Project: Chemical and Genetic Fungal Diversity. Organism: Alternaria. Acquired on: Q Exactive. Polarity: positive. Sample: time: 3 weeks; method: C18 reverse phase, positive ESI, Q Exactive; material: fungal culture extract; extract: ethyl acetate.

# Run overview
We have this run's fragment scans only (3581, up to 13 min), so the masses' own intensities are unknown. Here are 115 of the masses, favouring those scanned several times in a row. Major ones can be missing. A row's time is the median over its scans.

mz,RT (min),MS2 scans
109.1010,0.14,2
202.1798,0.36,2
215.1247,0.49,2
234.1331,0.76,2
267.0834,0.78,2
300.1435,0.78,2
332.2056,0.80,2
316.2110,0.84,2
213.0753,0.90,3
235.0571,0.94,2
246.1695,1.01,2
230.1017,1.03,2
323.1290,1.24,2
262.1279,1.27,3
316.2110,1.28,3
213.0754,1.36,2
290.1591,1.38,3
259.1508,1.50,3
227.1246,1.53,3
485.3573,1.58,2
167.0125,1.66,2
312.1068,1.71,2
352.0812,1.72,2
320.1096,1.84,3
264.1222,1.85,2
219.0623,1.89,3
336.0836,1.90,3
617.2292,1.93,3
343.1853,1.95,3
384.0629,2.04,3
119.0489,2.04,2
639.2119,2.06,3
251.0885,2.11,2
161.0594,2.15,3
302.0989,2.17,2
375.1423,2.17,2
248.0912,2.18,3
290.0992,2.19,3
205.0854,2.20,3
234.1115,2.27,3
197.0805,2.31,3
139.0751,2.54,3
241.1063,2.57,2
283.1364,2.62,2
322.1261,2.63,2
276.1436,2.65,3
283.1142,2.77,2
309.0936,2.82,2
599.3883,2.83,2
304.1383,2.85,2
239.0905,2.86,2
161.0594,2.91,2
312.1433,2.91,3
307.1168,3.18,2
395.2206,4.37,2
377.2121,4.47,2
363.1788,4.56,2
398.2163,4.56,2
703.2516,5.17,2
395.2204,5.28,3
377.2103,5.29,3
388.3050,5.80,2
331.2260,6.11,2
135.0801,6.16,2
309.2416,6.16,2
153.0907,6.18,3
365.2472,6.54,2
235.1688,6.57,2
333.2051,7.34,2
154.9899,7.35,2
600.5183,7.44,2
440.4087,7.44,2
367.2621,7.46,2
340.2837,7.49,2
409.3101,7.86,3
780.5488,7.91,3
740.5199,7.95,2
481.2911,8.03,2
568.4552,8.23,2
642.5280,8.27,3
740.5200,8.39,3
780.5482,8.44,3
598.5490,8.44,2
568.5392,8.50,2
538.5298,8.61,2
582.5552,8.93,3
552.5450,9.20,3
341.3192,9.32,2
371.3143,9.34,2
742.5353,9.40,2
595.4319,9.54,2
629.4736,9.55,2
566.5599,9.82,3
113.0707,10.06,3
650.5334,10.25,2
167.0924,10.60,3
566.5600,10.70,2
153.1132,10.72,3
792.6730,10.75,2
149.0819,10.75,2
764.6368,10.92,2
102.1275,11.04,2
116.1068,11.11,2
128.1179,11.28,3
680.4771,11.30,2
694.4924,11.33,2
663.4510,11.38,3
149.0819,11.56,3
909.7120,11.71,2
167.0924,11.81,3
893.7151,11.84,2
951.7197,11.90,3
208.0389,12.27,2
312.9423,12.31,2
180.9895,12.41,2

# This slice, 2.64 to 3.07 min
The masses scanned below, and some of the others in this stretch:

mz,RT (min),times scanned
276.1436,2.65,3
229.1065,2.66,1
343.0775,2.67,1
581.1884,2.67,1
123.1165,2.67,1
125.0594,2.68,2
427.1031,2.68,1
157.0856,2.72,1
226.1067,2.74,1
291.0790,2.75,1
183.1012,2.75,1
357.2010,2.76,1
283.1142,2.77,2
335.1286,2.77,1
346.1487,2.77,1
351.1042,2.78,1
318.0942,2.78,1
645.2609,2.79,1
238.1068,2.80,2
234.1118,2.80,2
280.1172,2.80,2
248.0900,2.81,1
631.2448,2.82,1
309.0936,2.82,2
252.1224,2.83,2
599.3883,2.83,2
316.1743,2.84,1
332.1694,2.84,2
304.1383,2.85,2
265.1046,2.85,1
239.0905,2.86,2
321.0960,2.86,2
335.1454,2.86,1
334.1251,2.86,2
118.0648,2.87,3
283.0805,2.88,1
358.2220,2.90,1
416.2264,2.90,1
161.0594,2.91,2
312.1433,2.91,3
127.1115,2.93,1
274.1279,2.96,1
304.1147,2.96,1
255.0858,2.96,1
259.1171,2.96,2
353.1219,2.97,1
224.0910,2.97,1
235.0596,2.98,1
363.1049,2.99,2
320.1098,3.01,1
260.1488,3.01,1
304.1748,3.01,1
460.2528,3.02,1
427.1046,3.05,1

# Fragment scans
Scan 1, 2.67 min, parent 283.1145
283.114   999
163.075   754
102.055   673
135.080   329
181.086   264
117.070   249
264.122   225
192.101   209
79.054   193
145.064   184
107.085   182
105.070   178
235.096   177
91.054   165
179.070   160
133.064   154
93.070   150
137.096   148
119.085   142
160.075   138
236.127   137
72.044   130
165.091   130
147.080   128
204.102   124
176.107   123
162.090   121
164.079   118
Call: Ion formula C12H20NaO6+; adduct and structure open. Another ion of the same compound would help confirm this. Confidence 0.91.
Peaks: 283.114 = C12H20NaO6+ precursor; 181.086 = C10H13O3+; 179.070 = C10H11O3+; 165.091 = C10H13O2+; 163.075 = C10H11O2+; 147.080 = C10H11O+; 145.064 = C10H9O+; 137.096 = C9H13O+; 135.080 = C9H11O+; 133.064 = C9H9O+; 119.085 = C9H11+; 117.070 = C9H9+; 107.085 = C8H11+; 105.070 = C8H9+; 93.070 = C7H9+; 91.054 = C7H7+; 79.054 = C6H7+

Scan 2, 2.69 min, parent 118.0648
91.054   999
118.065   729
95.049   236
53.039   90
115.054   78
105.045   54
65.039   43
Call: Ion formula C8H8N+; adduct and structure open. Confidence 1.00.
Peaks: 118.065 = C8H8N+ precursor; 91.054 = C7H7+ (HCN lost); 65.039 = C5H5+ (C3H3N lost); 53.039 = C4H5+ (C4H3N lost)

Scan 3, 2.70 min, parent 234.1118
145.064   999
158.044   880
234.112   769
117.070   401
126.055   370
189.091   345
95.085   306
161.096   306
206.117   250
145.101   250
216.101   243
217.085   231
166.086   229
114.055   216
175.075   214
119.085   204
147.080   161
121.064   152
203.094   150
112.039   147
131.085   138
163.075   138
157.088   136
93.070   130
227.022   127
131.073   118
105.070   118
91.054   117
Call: Likely formula C13H15NO3 ([M+H]+, ion C13H16NO3+). Confidence 0.85.
Peaks: 234.112 = C13H16NO3+ precursor; 217.085 = C13H13O3+ (NH3 lost); 216.101 = C13H14NO2+ (H2O lost); 206.117 = C12H16NO2+ (CO lost); 203.094 = C12H13NO2+•; 189.091 = C12H13O2+ (CH3NO lost); 175.075 = C11H11O2+ (C2H5NO lost); 166.086 = C9H12NO2+ (C4H4O lost); 163.075 = C10H11O2+ (C3H5NO lost); 161.096 = C11H13O+ (C2H3NO2 lost); 157.088 = C11H11N+•; 147.080 = C10H11O+ (C3H5NO2 lost); 145.101 = C11H13+ (C2H3NO3 lost); 145.064 = C10H9O+ (C3H7NO2 lost); 131.085 = C10H11+; 131.073 = C9H9N+•; 126.055 = C6H8NO2+; 121.064 = C8H9O+; 119.085 = C9H11+; 117.070 = C9H9+; 114.055 = C5H8NO2+; 112.039 = C5H6NO2+; 105.070 = C8H9+; 95.085 = C7H11+; 93.070 = C7H9+; 91.054 = C7H7+

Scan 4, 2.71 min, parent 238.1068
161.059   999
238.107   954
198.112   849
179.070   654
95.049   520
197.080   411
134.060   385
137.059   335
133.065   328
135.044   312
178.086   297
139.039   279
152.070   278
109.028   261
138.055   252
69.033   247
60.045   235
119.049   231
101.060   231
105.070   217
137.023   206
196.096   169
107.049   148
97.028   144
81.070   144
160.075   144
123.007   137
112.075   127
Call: Ion formula C12H16NO4+; adduct and structure open. Confidence 0.99.
Peaks: 238.107 = C12H16NO4+ precursor; 197.080 = C10H13O4+ (C2H3N lost); 196.096 = C10H14NO3+ (C2H2O lost); 179.070 = C10H11O3+ (C2H5NO lost); 178.086 = C10H12NO2+ (C2H4O2 lost); 161.059 = C10H9O2+ (C2H7NO2 lost); 160.075 = C10H10NO+ (C2H6O3 lost); 152.070 = C8H10NO2+ (C4H6O2 lost); 139.039 = C7H7O3+ (C5H9NO lost); 138.055 = C7H8NO2+; 137.059 = C8H9O2+; 137.023 = C7H5O3+; 135.044 = C8H7O2+; 134.060 = C8H8NO+; 133.065 = C9H9O+; 119.049 = C8H7O+; 112.075 = C6H10NO+; 109.028 = C6H5O2+; 107.049 = C7H7O+; 105.070 = C8H9+; 101.060 = C5H9O2+; 97.028 = C5H5O2+; 95.049 = C6H7O+; 81.070 = C6H9+; 69.033 = C4H5O+; 60.045 = C2H6NO+

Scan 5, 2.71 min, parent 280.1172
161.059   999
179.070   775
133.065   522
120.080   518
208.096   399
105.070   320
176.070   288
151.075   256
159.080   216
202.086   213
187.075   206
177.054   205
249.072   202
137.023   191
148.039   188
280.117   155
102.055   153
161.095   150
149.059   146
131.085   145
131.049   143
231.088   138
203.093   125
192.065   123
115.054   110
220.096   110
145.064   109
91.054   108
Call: Ion formula C14H18NO5+; adduct and structure open. Confidence 0.99.
Peaks: 280.117 = C14H18NO5+ precursor; 231.088 = C13H13NO3+•; 220.096 = C12H14NO3+ (C2H4O2 lost); 208.096 = C11H14NO3+ (C3H4O2 lost); 203.093 = C12H13NO2+•; 202.086 = C12H12NO2+ (C2H6O3 lost); 192.065 = C10H10NO3+ (C4H8O2 lost); 187.075 = C12H11O2+ (C2H7NO3 lost); 179.070 = C10H11O3+; 177.054 = C10H9O3+; 176.070 = C10H10NO2+; 161.095 = C11H13O+; 161.059 = C10H9O2+; 159.080 = C11H11O+; 151.075 = C9H11O2+; 149.059 = C9H9O2+; 148.039 = C8H6NO2+; 145.064 = C10H9O+; 137.023 = C7H5O3+; 133.065 = C9H9O+; 131.085 = C10H11+; 131.049 = C9H7O+; 120.080 = C8H10N+; 115.054 = C9H7+; 105.070 = C8H9+; 102.055 = C4H8NO2+; 91.054 = C7H7+

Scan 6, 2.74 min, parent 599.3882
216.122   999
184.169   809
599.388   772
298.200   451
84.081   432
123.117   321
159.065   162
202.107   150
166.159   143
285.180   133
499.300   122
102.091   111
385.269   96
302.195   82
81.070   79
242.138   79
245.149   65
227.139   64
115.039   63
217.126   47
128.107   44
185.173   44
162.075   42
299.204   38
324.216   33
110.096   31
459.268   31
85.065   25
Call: Best ion formula, uncertain: C31H55N2O9+. Confidence 0.67.
Peaks: 599.388 = C31H55N2O9+ precursor; 499.300 = C25H43N2O8+; 385.269 = C20H37N2O5+; 302.195 = C15H28NO5+; 298.200 = C16H28NO4+; 285.180 = C14H25N2O4+; 245.149 = C11H21N2O4+; 242.138 = C12H20NO4+; 227.139 = C11H19N2O3+; 216.122 = C10H18NO4+; 202.107 = C9H16NO4+; 184.169 = C11H22NO+; 166.159 = C11H20N+; 162.075 = C6H12NO4+; 159.065 = C7H11O4+; 128.107 = C7H14NO+; 123.117 = C9H15+; 115.039 = C5H7O3+; 102.091 = C5H12NO+; 84.081 = C5H10N+; 81.070 = C6H9+

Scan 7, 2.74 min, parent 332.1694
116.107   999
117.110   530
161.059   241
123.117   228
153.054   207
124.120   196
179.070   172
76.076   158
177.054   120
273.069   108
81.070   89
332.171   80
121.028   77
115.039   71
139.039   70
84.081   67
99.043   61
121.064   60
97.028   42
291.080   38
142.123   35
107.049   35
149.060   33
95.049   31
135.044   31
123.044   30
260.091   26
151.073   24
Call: Low-mass fragments fit 153.054 C8H9O3+, 139.039 C7H7O3+, 123.117 C9H15+, 121.064 C8H9O+, 116.107 C6H14NO+, 115.039 C5H7O3+, 99.043 C5H7O2+, 84.081 C5H10N+, 81.070 C6H9+, 76.076 C3H10NO+. No confident formula. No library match.

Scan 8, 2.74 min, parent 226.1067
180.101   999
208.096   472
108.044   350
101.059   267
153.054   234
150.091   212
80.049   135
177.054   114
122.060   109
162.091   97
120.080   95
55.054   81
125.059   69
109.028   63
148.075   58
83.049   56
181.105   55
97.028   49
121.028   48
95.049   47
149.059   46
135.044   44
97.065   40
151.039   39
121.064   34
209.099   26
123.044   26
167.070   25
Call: Likely formula C11H15NO4 ([M+H]+, ion C11H16NO4+). Confidence 0.96.
Structure candidates for C11H15NO4 [M+H]+, most likely first: 5-[2-formyl-5-(hydroxymethyl)pyrrol-1-yl]pentanoic acid, O=Cc1ccc(CO)n1CCCCC(=O)O (in silico) 0.11; something else 0.89
Peaks: 208.096 = C11H14NO3+ (H2O lost); 180.101 = C10H14NO2+ (CH2O2 lost); 177.054 = C10H9O3+; 162.091 = C10H12NO+ (CH2O2 + H2O lost); 153.054 = C8H9O3+ (C3H7NO lost); 150.091 = C9H12NO+ (C2H4O3 lost); 149.059 = C9H9O2+ (C2H7NO2 lost); 148.075 = C9H10NO+ (C2H6O3 lost); 135.044 = C8H7O2+ (C3H9NO2 lost); 125.059 = C7H9O2+; 122.060 = C7H8NO+; 121.028 = C7H5O2+; 120.080 = C8H10N+; 109.028 = C6H5O2+; 108.044 = C6H6NO+; 101.059 = C5H9O2+; 97.065 = C6H9O+; 97.028 = C5H5O2+; 95.049 = C6H7O+; 83.049 = C5H7O+; 80.049 = C5H6N+; 55.054 = C4H7+

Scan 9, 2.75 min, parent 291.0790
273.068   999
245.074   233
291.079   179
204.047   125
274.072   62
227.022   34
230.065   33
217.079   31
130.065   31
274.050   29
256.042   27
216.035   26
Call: Ion formula C14H15N2O3S+; adduct and structure open. Confidence 0.95.
Peaks: 291.079 = C14H15N2O3S+ precursor; 273.068 = C14H13N2O2S+ (H2O lost); 245.074 = C13H13N2OS+ (CH2O2 lost); 204.047 = C11H10NOS+ (C3H5NO2 lost)

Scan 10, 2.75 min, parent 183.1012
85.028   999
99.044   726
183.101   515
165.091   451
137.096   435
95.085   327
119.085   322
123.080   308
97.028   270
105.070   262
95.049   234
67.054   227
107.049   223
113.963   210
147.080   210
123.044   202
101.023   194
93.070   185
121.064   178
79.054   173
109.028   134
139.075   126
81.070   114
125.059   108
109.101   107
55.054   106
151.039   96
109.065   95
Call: Ion formula C10H15O3+; adduct and structure open. Confidence 1.00.
Peaks: 183.101 = C10H15O3+ precursor; 165.091 = C10H13O2+ (H2O lost); 147.080 = C10H11O+ (2 H2O lost); 139.075 = C8H11O2+ (C2H4O lost); 137.096 = C9H13O+ (CH2O2 lost); 125.059 = C7H9O2+ (C3H6O lost); 123.080 = C8H11O+ (C2H4O2 lost); 123.044 = C7H7O2+ (C3H8O lost); 121.064 = C8H9O+ (C2H6O2 lost); 119.085 = C9H11+ (CH2O2 + H2O lost); 109.101 = C8H13+ (C2H2O3 lost); 109.065 = C7H9O+ (C3H6O2 lost); 109.028 = C6H5O2+ (C4H10O lost); 107.049 = C7H7O+ (C3H8O2 lost); 105.070 = C8H9+ (C2H6O3 lost); 101.023 = C4H5O3+ (C6H10 lost); 99.044 = C5H7O2+ (C5H8O lost); 97.028 = C5H5O2+ (C5H10O lost); 95.085 = C7H11+ (C3H4O3 lost); 95.049 = C6H7O+ (C4H8O2 lost); 93.070 = C7H9+ (C3H6O3 lost); 85.028 = C4H5O2+ (C6H10O lost); 81.070 = C6H9+; 79.054 = C6H7+; 67.054 = C5H7+; 55.054 = C4H7+

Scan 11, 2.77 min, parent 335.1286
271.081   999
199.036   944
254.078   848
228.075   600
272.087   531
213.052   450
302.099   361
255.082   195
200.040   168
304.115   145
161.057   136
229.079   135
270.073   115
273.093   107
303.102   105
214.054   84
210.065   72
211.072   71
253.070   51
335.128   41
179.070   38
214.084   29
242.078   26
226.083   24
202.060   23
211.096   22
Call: Tentatively Spirostaphylotrichin X, CCC=C1C=CC(=O)C(O)C12C(=O)N(OC)C(C)(OC)C2O (C15H21NO6, [M+Na]+). The selected precursor is its M+1 isotope peak. Confidence 0.66.

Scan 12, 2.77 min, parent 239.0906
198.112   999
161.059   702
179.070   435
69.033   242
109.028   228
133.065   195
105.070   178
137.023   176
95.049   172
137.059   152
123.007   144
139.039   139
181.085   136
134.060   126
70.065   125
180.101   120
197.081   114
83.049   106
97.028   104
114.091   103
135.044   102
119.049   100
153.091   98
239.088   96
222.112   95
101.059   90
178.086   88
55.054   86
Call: Mass differences fit C2H2O to 197.081, C2H4O2 to 179.070. Low-mass fragments fit 139.039 C7H7O3+, 137.059 C8H9O2+, 109.028 C6H5O2+, 105.070 C8H9+, 101.059 C5H9O2+, 97.028 C5H5O2+, 95.049 C6H7O+, 83.049 C5H7O+, 70.065 C4H8N+, 69.033 C4H5O+, 55.054 C4H7+. No confident formula. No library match.

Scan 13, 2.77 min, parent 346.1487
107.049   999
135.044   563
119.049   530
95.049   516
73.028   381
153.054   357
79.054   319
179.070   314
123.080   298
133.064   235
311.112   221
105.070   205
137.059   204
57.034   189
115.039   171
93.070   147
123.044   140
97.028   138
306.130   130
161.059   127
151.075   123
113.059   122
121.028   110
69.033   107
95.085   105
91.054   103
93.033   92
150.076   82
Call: Likely formula C15H20O8 ([M+NH4]+, ion C15H24NO8+). Confidence 0.98.
Peaks: 311.112 = C15H19O7+ (H2O + NH3 lost); 179.070 = C10H11O3+; 161.059 = C10H9O2+; 153.054 = C8H9O3+; 151.075 = C9H11O2+; 150.076 = C5H12NO4+; 137.059 = C8H9O2+; 135.044 = C8H7O2+; 133.064 = C9H9O+; 123.080 = C8H11O+; 123.044 = C7H7O2+; 121.028 = C7H5O2+; 119.049 = C8H7O+; 115.039 = C5H7O3+; 113.059 = C6H9O2+; 107.049 = C7H7O+; 105.070 = C8H9+; 97.028 = C5H5O2+; 95.085 = C7H11+; 95.049 = C6H7O+; 93.070 = C7H9+; 93.033 = C6H5O+; 91.054 = C7H7+; 79.054 = C6H7+; 73.028 = C3H5O2+; 69.033 = C4H5O+; 57.034 = C3H5O+

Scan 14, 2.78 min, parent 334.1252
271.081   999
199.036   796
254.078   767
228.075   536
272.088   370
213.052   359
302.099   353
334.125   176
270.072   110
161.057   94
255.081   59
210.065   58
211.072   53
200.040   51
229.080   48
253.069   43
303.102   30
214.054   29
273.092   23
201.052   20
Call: [M+Na]+ of C15H21NO6, probably Spirostaphylotrichin X, CCC=C1C=CC(=O)C(O)C12C(=O)N(OC)C(C)(OC)C2O. Confidence 0.71.
Structure candidates for C15H21NO6 [M+Na]+, most likely first: Spirostaphylotrichin X, CCC=C1C=CC(=O)C(O)C12C(=O)N(OC)C(C)(OC)C2O 0.71; something else 0.29
Peaks: 334.125 = C15H21NNaO6+ precursor; 302.099 = C14H17NNaO5+ (CH4O lost); 272.088 = C13H15NNaO4+ (C2H6O2 lost); 253.069 = C12H13O6+ (C3H8NNa lost); 228.075 = C12H13NaO3+•; 213.052 = C11H10NaO3+; 211.072 = C12H12NaO2+; 199.036 = C10H8NaO3+; 161.057 = C8H10NaO2+

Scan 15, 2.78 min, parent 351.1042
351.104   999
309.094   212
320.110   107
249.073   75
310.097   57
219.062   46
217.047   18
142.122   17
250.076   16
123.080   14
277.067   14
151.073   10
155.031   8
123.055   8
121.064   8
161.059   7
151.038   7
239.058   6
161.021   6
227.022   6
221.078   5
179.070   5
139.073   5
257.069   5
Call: Comes out with scan 13, and together they fit one molecule, C15H20O8, as [M+NH4]+ there and [M+Na]+ here. The ion is then C15H20NaO8+.
Peaks: 351.104 = C15H20NaO8+ precursor; 309.094 = C13H18NaO7+ (C2H2O lost); 277.067 = C12H14NaO6+ (C3H6O2 lost); 249.073 = C11H14NaO5+; 219.062 = C10H12NaO4+; 217.047 = C10H10NaO4+; 151.073 = C7H12NaO2+; 123.080 = C8H11O+

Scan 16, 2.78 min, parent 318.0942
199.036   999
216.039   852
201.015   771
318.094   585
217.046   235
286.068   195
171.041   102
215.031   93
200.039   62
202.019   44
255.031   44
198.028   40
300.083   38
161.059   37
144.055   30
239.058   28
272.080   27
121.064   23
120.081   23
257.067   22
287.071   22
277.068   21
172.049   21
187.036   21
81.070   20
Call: Best ion formula, uncertain: C14H17NNaO6+. A better scan would help confirm this. Confidence 0.81.
Peaks: 318.094 = C14H17NNaO6+ precursor; 286.068 = C13H13NNaO5+ (CH4O lost); 217.046 = C10H10NaO4+; 216.039 = C10H9NaO4+•; 215.031 = C10H8NaO4+; 201.015 = C9H6NaO4+; 199.036 = C10H8NaO3+; 171.041 = C9H8NaO2+

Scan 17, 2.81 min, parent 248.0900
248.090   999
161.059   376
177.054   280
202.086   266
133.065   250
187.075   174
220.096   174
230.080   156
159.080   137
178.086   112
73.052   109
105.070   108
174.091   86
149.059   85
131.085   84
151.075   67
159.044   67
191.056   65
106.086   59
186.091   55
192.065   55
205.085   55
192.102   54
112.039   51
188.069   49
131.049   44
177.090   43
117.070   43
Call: Mass differences fit H2O to 230.080, CO to 220.096, CH2O2 to 202.086, C2H2O3 to 174.091. Low-mass fragments fit 131.085 C10H11+, 117.070 C9H9+, 112.039 C5H6NO2+, 106.086 C4H12NO2+, 105.070 C8H9+. No confident formula. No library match.

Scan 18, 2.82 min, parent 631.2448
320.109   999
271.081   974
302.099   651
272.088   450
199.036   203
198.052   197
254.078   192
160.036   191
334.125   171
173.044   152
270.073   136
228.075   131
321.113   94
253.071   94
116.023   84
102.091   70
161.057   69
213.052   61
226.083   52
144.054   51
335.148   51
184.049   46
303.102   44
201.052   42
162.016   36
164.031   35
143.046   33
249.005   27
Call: Low-mass fragments fit 173.044 C7H9O5+, 102.091 C5H12NO+. No confident formula. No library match.

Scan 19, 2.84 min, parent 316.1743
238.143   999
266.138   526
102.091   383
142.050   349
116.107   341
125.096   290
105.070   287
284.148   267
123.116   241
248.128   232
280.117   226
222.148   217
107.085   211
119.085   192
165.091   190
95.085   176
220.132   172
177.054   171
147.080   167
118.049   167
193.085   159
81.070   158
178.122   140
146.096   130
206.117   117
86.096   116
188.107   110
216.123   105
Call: Best ion formula, uncertain: C15H26NO6+. Confidence 0.81.
Peaks: 284.148 = C14H22NO5+ (CH4O lost); 266.138 = C14H20NO4+; 248.128 = C14H18NO3+; 238.143 = C13H20NO3+ (C2H6O3 lost); 222.148 = C13H20NO2+ (C2H6O4 lost); 220.132 = C13H18NO2+; 216.123 = C10H18NO4+; 206.117 = C12H16NO2+; 188.107 = C12H14NO+; 178.122 = C11H16NO+; 165.091 = C10H13O2+; 147.080 = C10H11O+; 146.096 = C10H12N+; 142.050 = C6H8NO3+; 125.096 = C8H13O+; 123.116 = C9H15+; 119.085 = C9H11+; 118.049 = C4H8NO3+; 116.107 = C6H14NO+; 107.085 = C8H11+; 105.070 = C8H9+; 102.091 = C5H12NO+; 95.085 = C7H11+; 86.096 = C5H12N+; 81.070 = C6H9+

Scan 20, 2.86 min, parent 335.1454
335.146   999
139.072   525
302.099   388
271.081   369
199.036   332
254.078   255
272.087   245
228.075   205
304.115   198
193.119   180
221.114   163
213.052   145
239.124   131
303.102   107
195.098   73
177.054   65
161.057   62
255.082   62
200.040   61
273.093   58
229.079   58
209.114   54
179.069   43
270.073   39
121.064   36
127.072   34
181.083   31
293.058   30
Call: Low-mass fragments fit 121.064 C8H9O+. No confident formula. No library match.

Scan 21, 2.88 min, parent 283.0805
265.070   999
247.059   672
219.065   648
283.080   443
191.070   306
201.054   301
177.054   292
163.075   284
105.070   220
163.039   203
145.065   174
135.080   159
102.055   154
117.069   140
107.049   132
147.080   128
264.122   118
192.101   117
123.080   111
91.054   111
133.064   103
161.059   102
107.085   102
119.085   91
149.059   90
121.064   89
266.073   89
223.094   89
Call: Likely formula C13H14O7 ([M+H]+, ion C13H15O7+). Confidence 0.94.
Peaks: 283.080 = C13H15O7+ precursor; 265.070 = C13H13O6+ (H2O lost); 247.059 = C13H11O5+ (2 H2O lost); 219.065 = C12H11O4+ (CH2O2 + H2O lost); 201.054 = C12H9O3+; 191.070 = C11H11O3+ (C2H4O4 lost); 177.054 = C10H9O3+; 163.075 = C10H11O2+; 163.039 = C9H7O3+; 161.059 = C10H9O2+; 149.059 = C9H9O2+; 147.080 = C10H11O+; 145.065 = C10H9O+; 135.080 = C9H11O+; 133.064 = C9H9O+; 123.080 = C8H11O+; 121.064 = C8H9O+; 119.085 = C9H11+; 117.069 = C9H9+; 107.085 = C8H11+; 107.049 = C7H7O+; 105.070 = C8H9+; 91.054 = C7H7+

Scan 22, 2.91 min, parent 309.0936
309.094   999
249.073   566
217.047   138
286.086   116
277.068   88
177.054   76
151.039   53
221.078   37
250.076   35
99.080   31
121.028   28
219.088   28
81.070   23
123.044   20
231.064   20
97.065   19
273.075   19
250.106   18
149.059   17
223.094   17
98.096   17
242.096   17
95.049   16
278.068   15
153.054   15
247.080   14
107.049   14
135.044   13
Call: Likely formula C13H18O7 ([M+Na]+, ion C13H18NaO7+). Confidence 0.98.
Peaks: 309.094 = C13H18NaO7+ precursor; 277.068 = C12H14NaO6+ (CH4O lost); 249.073 = C11H14NaO5+ (C2H4O2 lost); 221.078 = C10H14NaO4+ (C3H4O3 lost); 217.047 = C10H10NaO4+ (C3H8O3 lost); 177.054 = C10H9O3+; 151.039 = C8H7O3+; 121.028 = C7H5O2+; 99.080 = C6H11O+; 81.070 = C6H9+

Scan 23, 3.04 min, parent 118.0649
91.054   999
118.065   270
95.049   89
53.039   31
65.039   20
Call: Ion formula C8H8N+; adduct and structure open. Confidence 1.00.
Peaks: 118.065 = C8H8N+ precursor; 91.054 = C7H7+ (HCN lost)

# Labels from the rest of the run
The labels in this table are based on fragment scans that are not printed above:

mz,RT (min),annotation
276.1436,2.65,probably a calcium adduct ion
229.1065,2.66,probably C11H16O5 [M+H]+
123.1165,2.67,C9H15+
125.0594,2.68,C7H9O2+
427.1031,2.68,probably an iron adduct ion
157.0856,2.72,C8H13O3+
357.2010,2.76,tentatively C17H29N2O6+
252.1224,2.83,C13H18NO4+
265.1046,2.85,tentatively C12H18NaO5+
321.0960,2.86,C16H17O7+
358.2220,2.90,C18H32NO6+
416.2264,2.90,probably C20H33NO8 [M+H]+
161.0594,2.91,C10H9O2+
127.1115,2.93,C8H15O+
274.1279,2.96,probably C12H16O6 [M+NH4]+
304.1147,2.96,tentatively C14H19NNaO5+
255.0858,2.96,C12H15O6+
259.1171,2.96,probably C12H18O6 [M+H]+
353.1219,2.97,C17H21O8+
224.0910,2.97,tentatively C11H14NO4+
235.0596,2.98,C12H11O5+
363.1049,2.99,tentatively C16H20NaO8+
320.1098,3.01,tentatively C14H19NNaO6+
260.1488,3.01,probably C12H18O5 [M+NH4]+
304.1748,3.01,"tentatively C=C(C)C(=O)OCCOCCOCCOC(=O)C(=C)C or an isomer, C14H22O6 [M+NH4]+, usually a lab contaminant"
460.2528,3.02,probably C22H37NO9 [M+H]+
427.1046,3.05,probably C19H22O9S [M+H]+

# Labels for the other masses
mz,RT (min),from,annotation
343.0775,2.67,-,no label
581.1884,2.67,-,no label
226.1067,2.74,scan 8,probably C11H15NO4 [M+H]+
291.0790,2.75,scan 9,C14H15N2O3S+
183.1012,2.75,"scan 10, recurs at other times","C10H15O3+ (perhaps background, or a peak's tail)"
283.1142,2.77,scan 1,probably C12H20NaO6+
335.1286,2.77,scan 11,perhaps an isotope peak of C15H21NNaO6+
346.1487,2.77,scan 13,probably C15H20O8 [M+NH4]+
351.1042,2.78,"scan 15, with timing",probably [M+Na]+ of the molecule that gives 346.1487 (C15H20O8)
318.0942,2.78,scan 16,tentatively C14H17NNaO6+
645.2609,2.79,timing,probably [2M+Na]+ of the molecule that gives 334.1251 (likely Spirostaphylotrichin X)
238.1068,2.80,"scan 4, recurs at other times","C12H16NO4+ (perhaps background, or a peak's tail)"
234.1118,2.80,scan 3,probably C13H15NO3 [M+H]+
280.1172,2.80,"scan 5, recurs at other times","C14H18NO5+ (perhaps background, or a peak's tail)"
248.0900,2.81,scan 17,no label
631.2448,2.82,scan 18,no label
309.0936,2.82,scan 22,probably C13H18O7 [M+Na]+
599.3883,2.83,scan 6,tentatively C31H55N2O9+
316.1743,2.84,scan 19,tentatively C15H26NO6+
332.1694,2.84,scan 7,no label
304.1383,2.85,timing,probably [M+NH4]+ of the molecule that gives 309.0936 (C13H18O7)
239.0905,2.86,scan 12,no label
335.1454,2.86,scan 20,no label
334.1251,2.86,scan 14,"likely Spirostaphylotrichin X, C15H21NO6 [M+Na]+"
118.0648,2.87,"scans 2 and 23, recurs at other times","C8H8N+ (perhaps background, or a peak's tail)"
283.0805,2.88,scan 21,probably C13H14O7 [M+H]+
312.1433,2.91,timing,probably [M+H]+ of the molecule that gives 334.1251 (likely Spirostaphylotrichin X)

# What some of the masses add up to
- At 2.77 min, 2 masses probably come from one molecule, C15H20O8: 346.1487 [M+NH4]+ and 351.1042 [M+Na]+.
- At 2.82 min, 2 masses probably come from one molecule, C13H18O7: 309.0936 [M+Na]+ and 304.1383 [M+NH4]+.
- At 2.86 min, 3 masses probably come from one molecule, likely Spirostaphylotrichin X (C15H21NO6): 334.1251 [M+Na]+, 312.1433 [M+H]+ and 645.2609 [2M+Na]+.